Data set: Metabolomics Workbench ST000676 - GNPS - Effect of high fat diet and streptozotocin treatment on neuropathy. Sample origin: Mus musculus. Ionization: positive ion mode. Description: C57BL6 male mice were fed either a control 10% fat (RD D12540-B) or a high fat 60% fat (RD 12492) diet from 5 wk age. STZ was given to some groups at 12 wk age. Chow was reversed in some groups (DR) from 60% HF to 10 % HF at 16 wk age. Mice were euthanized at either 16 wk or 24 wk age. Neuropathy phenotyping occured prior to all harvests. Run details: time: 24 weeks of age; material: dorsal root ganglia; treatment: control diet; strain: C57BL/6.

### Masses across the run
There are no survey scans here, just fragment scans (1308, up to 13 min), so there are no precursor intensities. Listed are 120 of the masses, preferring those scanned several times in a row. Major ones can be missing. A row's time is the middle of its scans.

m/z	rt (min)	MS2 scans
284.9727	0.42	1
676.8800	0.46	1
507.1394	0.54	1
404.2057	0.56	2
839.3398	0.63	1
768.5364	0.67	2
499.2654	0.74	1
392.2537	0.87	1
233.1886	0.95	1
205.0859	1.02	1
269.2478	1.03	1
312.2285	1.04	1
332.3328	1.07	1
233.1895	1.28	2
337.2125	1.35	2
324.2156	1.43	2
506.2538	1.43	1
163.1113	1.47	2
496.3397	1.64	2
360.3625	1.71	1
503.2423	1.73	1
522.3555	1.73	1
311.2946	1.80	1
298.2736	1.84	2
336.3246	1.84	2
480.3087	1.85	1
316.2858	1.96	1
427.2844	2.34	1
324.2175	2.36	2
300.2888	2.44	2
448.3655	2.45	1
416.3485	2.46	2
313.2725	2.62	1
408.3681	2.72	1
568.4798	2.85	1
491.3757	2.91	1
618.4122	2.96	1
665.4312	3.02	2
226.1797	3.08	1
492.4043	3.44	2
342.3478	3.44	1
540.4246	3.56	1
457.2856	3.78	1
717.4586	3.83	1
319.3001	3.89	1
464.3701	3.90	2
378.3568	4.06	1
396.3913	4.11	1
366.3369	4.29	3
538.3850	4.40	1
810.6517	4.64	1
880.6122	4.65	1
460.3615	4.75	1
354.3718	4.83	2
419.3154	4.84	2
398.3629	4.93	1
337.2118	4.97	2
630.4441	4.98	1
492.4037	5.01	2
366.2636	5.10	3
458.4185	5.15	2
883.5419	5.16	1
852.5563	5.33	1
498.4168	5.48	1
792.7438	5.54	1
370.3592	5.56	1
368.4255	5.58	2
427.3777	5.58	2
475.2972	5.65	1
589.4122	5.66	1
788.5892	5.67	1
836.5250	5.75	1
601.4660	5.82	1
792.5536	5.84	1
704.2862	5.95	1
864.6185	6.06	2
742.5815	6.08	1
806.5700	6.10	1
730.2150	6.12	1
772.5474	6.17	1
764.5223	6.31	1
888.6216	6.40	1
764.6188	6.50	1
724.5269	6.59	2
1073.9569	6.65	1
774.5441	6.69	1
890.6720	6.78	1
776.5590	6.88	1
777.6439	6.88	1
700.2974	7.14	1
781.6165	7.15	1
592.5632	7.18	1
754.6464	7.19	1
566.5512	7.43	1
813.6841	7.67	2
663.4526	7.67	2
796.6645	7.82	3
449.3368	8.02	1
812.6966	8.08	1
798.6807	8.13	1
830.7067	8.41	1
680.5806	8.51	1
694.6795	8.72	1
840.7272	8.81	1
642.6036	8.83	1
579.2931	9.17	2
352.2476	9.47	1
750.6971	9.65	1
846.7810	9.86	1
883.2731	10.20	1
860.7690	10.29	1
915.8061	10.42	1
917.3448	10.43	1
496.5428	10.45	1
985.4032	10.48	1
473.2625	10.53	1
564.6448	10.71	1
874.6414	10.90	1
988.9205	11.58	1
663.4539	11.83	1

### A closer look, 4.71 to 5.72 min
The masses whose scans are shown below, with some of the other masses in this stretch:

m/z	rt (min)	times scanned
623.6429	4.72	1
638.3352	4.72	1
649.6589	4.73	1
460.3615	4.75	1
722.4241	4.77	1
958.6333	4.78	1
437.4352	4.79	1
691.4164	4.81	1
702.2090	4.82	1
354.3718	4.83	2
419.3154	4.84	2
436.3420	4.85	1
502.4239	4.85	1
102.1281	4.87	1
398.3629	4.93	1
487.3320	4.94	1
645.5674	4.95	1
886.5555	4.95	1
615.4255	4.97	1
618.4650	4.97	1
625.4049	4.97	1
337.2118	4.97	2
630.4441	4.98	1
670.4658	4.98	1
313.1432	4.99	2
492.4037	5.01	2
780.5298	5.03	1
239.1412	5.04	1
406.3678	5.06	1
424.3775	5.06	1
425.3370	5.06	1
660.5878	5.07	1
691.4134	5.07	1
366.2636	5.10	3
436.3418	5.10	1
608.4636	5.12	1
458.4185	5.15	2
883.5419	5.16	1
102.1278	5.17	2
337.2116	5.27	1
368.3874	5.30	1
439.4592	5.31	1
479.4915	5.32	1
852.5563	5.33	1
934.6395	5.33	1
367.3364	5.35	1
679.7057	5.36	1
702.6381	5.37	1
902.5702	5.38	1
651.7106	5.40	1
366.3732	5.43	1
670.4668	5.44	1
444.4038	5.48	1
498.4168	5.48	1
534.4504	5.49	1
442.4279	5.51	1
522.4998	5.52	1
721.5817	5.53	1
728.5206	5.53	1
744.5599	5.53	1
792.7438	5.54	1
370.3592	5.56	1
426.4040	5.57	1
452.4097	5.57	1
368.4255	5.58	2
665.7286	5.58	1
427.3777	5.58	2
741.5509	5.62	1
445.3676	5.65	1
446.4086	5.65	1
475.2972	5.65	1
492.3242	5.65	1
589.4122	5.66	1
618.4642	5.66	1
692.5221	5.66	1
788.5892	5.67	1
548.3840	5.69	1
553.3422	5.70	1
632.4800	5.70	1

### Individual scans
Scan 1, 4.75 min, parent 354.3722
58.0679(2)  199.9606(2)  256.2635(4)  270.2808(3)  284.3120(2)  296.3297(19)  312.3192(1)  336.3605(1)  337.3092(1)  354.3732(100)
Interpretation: Ion C23H48NO+, likely [M+H]+ of C23H47NO; structure open. This scan alone may not settle the call.
Assigned peaks:
- m/z 354.3732 C23H48NO+ (precursor)
- m/z 336.3605 C23H46N+
- m/z 296.3297 C20H42N+
- m/z 270.2808 C17H36NO+
- m/z 256.2635 C16H34NO+

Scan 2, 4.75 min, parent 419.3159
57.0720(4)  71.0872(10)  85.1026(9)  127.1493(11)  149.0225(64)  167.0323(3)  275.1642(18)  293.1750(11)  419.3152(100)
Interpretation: Ion C26H43O4+, likely [M+H]+ of C26H42O4; structure open. This scan alone may not settle the call.
Candidates for C26H42O4 [M+H]+, with the chance of each:
- bis(4,5-dimethylheptyl) benzene-1,2-dicarboxylate, CCC(C)C(C)CCCOC(=O)c1ccccc1C(=O)OCCCC(C)C(C)CC, p=4%
- bis(3,4,4-trimethylhexyl) benzene-1,2-dicarboxylate, CCC(C)(C)C(C)CCOC(=O)c1ccccc1C(=O)OCCC(C)C(C)(C)CC, p=4%
- Bis(3,5,5-trimethylhexyl) phthalate, CC(CCOC(=O)c1ccccc1C(=O)OCCC(C)CC(C)(C)C)CC(C)(C)C, p=3%
- something else, p=89%
Assigned peaks:
- m/z 419.3152 C26H43O4+ (precursor)
- m/z 293.1750 C17H25O4+
- m/z 275.1642 C17H23O3+
- m/z 149.0225 C8H5O3+

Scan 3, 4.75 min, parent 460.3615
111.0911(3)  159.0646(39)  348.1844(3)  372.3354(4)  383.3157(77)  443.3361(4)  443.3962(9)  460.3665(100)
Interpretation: Ion formula probably C25H50NO6+.
Assigned peaks:
- m/z 460.3665 C25H50NO6+ (precursor)
- m/z 443.3361 C25H47O6+
- m/z 383.3157 C23H43O4+
- m/z 159.0646 C7H11O4+

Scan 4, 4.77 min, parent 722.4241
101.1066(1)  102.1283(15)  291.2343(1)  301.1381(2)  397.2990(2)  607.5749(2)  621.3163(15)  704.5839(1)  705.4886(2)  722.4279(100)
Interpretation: Fragments with one fitting formula: 102.1283 C6H16N+, 101.1066 C5H13N2+. Formula: undetermined. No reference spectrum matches.

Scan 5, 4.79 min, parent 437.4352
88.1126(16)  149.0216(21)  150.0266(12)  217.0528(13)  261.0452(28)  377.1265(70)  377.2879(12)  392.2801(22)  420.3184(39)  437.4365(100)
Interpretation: Ion formula probably C29H57O2+. Another ion of the same compound would help confirm this. Much of the strong signal is not assigned to this ion.

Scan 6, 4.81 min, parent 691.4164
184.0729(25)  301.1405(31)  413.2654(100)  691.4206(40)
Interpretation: Ion C40H60NaO8+, likely [M+Na]+ of C40H60O8; structure open.
Assigned peaks:
- m/z 691.4206 C40H60NaO8+ (precursor)
- m/z 413.2654 C24H38NaO4+
- m/z 301.1405 C16H22NaO4+

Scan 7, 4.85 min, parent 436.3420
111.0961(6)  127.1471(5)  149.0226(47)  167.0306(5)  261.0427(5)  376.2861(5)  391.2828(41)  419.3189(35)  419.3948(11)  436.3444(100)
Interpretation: Appears at about the same time as scan 2, and together they fit one molecule, C26H42O4, as [M+H]+ there and [M+NH4]+ here. So this ion is probably C26H46NO4+.
Assigned peaks:
- m/z 436.3444 C26H46NO4+ (precursor)
- m/z 391.2828 C24H39O4+
- m/z 376.2861 C23H38NO3+
- m/z 149.0226 C8H5O3+

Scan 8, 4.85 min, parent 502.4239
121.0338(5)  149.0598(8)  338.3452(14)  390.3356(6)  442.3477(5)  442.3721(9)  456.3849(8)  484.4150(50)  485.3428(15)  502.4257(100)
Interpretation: Ion formula probably C32H56NO3+.
Candidates for C32H55NO3 [M+H]+, with the chance of each:
- CCCCN(C)C(=O)CCCCCCCC1CC2CC(=O)CCC2(C)C2CCC3(C)C(O)CCC3C12, p=7%
- 3-phenyl-2-(tricosanoylamino)propanoic acid, CCCCCCCCCCCCCCCCCCCCCCC(=O)NC(Cc1ccccc1)C(=O)O (in silico), p=7%
- CC(C)CCNC(=O)CCCCCCCC1CC2CC(=O)CCC2(C)C2CCC3(C)C(O)CCC3C12, p=4%
- something else, p=82%
Assigned peaks:
- m/z 502.4257 C32H56NO3+ (precursor)
- m/z 484.4150 C32H54NO2+
- m/z 456.3849 C30H50NO2+
- m/z 390.3356 C25H44NO2+
- m/z 149.0598 C9H9O2+

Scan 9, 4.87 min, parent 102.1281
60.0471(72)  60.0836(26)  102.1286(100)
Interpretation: Ion formula probably C6H16N+.

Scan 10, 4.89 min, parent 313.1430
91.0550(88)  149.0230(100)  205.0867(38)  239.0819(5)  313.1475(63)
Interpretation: Likely Benzyl butyl phthalate, CCCCOC(=O)c1ccccc1C(=O)OCc1ccccc1 or a close isomer (C19H20O4, [M+H]+).
Assigned peaks:
- m/z 205.0867 C12H13O3+
- m/z 149.0230 C8H5O3+
- m/z 91.0550 C7H7+

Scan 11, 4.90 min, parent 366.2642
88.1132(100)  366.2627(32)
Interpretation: Ion formula probably C21H36NO4+. This scan alone may not settle the call.

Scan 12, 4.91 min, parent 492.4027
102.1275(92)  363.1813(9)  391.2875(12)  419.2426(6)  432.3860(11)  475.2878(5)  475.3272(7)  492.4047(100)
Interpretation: Ion formula probably C30H54NO4+. This scan alone may not settle the call.
Assigned peaks:
- m/z 492.4047 C30H54NO4+ (precursor)
- m/z 432.3860 C28H50NO2+

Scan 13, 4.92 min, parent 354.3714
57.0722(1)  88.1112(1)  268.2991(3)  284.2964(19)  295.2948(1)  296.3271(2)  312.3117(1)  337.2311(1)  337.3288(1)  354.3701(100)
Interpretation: Fragments with one fitting formula: 88.1112 C5H14N+. Ranked ion formulas (unconfirmed): C23H48NO+, score 0.43. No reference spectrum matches.

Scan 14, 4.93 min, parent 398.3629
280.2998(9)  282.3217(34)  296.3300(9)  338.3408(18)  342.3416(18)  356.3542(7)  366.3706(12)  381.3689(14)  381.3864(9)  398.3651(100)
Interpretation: Ion formula probably C24H48NO3+.

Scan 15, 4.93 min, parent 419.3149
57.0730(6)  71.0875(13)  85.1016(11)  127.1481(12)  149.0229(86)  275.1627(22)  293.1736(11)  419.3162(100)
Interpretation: Likely Diisononyl phthalate, CC(C)CCCCCCOC(=O)c1ccccc1C(=O)OCCCCCCC(C)C or a close isomer (C26H42O4, [M+H]+).
Assigned peaks:
- m/z 419.3162 C26H43O4+ (precursor)
- m/z 293.1736 C17H25O4+
- m/z 275.1627 C17H23O3+
- m/z 149.0229 C8H5O3+
- m/z 127.1481 C9H19+
- m/z 85.1016 C6H13+

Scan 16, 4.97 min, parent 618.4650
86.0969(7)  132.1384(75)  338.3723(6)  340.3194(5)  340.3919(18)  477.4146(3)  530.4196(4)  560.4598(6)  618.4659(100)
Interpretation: Fragments with one fitting formula: 132.1384 C7H18NO+, 86.0969 C5H12N+. Formula: undetermined. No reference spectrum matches.

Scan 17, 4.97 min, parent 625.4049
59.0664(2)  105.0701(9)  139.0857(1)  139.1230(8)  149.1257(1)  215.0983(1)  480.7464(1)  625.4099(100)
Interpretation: Fragments with one fitting formula: 139.1230 C8H15N2+, 105.0701 C8H9+. Formula: undetermined. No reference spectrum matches.

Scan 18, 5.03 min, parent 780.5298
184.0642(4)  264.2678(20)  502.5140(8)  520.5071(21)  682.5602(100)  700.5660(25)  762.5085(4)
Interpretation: Ion C40H78NO11S+, likely [M+H]+ of C40H77NO11S; structure open.
Assigned peaks:
- m/z 682.5602 C40H76NO7+
- m/z 520.5071 C34H66NO2+
- m/z 264.2678 C18H34N+
- m/z 184.0642 C5H14NO4S+

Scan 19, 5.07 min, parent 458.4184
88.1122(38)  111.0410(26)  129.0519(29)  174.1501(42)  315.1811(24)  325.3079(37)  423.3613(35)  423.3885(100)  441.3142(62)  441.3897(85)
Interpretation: Fragments with one fitting formula: 88.1122 C5H14N+. Formula: undetermined. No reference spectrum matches.

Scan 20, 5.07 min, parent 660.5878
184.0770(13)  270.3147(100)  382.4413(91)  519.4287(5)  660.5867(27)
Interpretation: Ranked ion formulas (unconfirmed): C42H78NO4+, score 0.15. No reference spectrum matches.

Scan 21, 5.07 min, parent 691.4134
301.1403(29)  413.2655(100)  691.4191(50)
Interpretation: Ion formula C40H60NaO8+; adduct and structure open. This scan alone may not settle the call.
Assigned peaks:
- m/z 691.4191 C40H60NaO8+ (precursor)
- m/z 413.2655 C24H38NaO4+
- m/z 301.1403 C16H22NaO4+

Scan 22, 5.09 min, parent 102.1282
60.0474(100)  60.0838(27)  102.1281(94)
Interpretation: Ion formula probably C6H16N+.

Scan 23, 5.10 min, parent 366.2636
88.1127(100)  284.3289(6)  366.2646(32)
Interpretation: Ion formula probably C21H36NO4+.
Assigned peaks:
- m/z 366.2646 C21H36NO4+ (precursor)
- m/z 88.1127 C5H14N+

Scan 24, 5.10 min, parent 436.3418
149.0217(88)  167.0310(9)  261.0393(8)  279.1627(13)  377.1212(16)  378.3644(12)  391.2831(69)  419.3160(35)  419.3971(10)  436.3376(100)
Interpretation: Precursor loses NH3 to 419.3160, C2H7N to 391.2831. Formula: undetermined. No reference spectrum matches.

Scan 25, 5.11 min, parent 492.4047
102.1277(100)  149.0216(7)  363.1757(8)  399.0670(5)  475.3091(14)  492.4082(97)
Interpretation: Ion formula probably C30H54NO4+. This scan alone may not settle the call.

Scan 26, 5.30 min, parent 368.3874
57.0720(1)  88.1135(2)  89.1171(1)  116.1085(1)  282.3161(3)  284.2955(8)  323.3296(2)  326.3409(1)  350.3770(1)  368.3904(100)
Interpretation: Ion formula probably C24H50NO+.
Assigned peaks:
- m/z 368.3904 C24H50NO+ (precursor)
- m/z 350.3770 C24H48N+
- m/z 326.3409 C21H44NO+
- m/z 323.3296 C22H43O+
- m/z 284.2955 C18H38NO+
- m/z 282.3161 C19H40N+

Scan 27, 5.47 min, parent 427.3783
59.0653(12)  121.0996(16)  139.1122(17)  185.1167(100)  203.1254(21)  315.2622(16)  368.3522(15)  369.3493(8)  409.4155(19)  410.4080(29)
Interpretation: Ion C26H51O4+, likely [M+H]+ of C26H50O4; structure open.

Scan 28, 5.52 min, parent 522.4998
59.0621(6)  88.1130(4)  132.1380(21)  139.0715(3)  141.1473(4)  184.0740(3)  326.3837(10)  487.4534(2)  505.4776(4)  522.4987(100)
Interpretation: Fragments with one fitting formula: 132.1380 C7H18NO+, 88.1130 C5H14N+. Formula: undetermined. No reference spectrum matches.

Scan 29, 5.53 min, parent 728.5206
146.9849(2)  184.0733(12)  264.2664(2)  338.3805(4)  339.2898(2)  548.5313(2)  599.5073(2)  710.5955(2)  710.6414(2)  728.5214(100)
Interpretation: Probably PC 32:3, C40H74NO8P, as [M+H]+.
Assigned peaks:
- m/z 728.5214 C40H75NO8P+ (precursor)
- m/z 339.2898 C21H39O3+
- m/z 184.0733 C5H15NO4P+
- m/z 146.9849 C4H4O4P+

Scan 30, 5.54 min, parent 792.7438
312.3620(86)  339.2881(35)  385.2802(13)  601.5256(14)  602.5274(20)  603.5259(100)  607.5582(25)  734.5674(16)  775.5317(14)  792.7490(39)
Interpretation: Ion formula probably C50H98NO5+. This scan alone may not settle the call.

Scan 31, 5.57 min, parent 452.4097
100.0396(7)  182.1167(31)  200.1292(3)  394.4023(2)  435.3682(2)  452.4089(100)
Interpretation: Ion C28H54NO3+, likely [M+H]+ of C28H53NO3; structure open.
Candidates for C28H53NO3 [M+H]+, with the chance of each:
- CCCCCCCCCCCCCCCCCCOC(=O)CCC(=O)NC1CCCCC1 (in silico), p=21%
- something else, p=79%
Assigned peaks:
- m/z 452.4089 C28H54NO3+ (precursor)
- m/z 394.4023 C26H52NO+
- m/z 200.1292 C10H18NO3+
- m/z 182.1167 C10H16NO2+
- m/z 100.0396 C4H6NO2+

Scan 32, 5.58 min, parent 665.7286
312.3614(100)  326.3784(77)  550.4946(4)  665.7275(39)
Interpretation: Ranked ion formulas (unconfirmed): C44H93N2O+, score 0.46. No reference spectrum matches.

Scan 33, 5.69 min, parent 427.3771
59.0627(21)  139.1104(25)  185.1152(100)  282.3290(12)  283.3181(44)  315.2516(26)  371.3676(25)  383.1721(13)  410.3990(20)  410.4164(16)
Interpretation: Ion formula C26H51O4+; adduct and structure open. This scan alone may not settle the call.

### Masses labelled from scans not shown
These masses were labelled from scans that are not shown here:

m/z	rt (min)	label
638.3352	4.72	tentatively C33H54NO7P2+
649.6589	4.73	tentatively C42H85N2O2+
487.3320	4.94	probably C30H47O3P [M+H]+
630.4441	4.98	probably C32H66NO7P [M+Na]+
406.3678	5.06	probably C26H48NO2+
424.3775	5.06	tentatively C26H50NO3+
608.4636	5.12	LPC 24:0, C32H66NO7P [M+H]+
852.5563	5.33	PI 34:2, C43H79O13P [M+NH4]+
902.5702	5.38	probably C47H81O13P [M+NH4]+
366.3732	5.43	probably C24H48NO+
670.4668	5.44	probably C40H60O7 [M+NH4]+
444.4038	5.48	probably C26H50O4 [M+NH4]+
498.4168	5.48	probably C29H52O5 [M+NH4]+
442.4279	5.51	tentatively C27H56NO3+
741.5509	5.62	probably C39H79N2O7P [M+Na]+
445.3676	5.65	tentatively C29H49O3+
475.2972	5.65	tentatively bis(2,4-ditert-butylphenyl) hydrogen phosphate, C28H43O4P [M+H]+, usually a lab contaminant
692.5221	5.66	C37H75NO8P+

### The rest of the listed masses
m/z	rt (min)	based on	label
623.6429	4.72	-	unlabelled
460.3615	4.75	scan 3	tentatively C25H50NO6+
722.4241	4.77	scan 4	unlabelled
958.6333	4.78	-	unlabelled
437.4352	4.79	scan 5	tentatively C29H57O2+ (the spectrum may be mixed)
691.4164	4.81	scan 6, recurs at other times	probably C40H60O8 [M+Na]+ (perhaps background, or a peak's tail)
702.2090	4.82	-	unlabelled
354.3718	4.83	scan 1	probably C23H47NO [M+H]+
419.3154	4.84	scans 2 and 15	likely Diisononyl phthalate or an isomer, C26H42O4 [M+H]+, usually a lab contaminant
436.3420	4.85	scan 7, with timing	probably [M+NH4]+ of the molecule that gives 419.3154 (likely Diisononyl phthalate or an isomer), usually a lab contaminant
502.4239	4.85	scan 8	tentatively C32H56NO3+
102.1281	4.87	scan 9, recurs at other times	tentatively C6H16N+ (perhaps background, or a peak's tail)
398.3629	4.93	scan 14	tentatively C24H48NO3+
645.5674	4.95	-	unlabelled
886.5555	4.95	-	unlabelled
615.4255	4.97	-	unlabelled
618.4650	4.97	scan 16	unlabelled
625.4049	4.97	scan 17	unlabelled
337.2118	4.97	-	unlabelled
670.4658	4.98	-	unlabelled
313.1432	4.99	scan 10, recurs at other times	likely Benzyl butyl phthalate or an isomer, C19H20O4 [M+H]+, usually a lab contaminant (perhaps background, or a peak's tail)
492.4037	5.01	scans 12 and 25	tentatively C30H54NO4+
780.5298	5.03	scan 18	probably C40H77NO11S [M+H]+
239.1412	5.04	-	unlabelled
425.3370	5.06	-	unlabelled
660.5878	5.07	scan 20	unlabelled
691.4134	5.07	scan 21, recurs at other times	probably C40H60NaO8+ (perhaps background, or a peak's tail)
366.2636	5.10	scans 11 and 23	tentatively C21H36NO4+
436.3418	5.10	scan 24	unlabelled
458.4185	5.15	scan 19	unlabelled
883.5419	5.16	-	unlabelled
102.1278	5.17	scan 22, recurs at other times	tentatively C6H16N+ (perhaps background, or a peak's tail)
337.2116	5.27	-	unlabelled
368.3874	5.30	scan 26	tentatively C24H50NO+
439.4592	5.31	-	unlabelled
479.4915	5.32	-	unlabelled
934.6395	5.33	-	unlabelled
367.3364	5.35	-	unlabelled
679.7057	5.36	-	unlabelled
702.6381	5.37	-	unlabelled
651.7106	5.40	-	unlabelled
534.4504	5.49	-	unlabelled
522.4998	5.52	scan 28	unlabelled
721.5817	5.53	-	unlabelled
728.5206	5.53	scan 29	likely PC 32:3, C40H74NO8P [M+H]+
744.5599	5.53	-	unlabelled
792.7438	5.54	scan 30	tentatively C50H98NO5+
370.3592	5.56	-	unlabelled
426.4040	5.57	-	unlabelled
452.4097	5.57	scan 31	probably C28H53NO3 [M+H]+
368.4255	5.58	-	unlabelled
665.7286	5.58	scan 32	unlabelled
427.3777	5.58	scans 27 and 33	probably C26H50O4 [M+H]+
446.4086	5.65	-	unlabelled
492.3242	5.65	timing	probably [M+NH4]+ of the molecule that gives 475.2972 (C28H43O4P), usually a lab contaminant
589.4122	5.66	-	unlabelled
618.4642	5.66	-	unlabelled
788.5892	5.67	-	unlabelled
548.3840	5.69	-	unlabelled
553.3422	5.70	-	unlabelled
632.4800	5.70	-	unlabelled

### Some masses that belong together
- At 4.84 min, 2 masses probably come from one molecule, likely Diisononyl phthalate or an isomer (C26H42O4), usually a lab contaminant: 419.3154 [M+H]+ and 436.3420 [M+NH4]+.
- At 5.65 min, 2 masses probably come from one molecule, tentatively bis(2,4-ditert-butylphenyl) hydrogen phosphate (C28H43O4P), usually a lab contaminant: 475.2972 [M+H]+ and 492.3242 [M+NH4]+.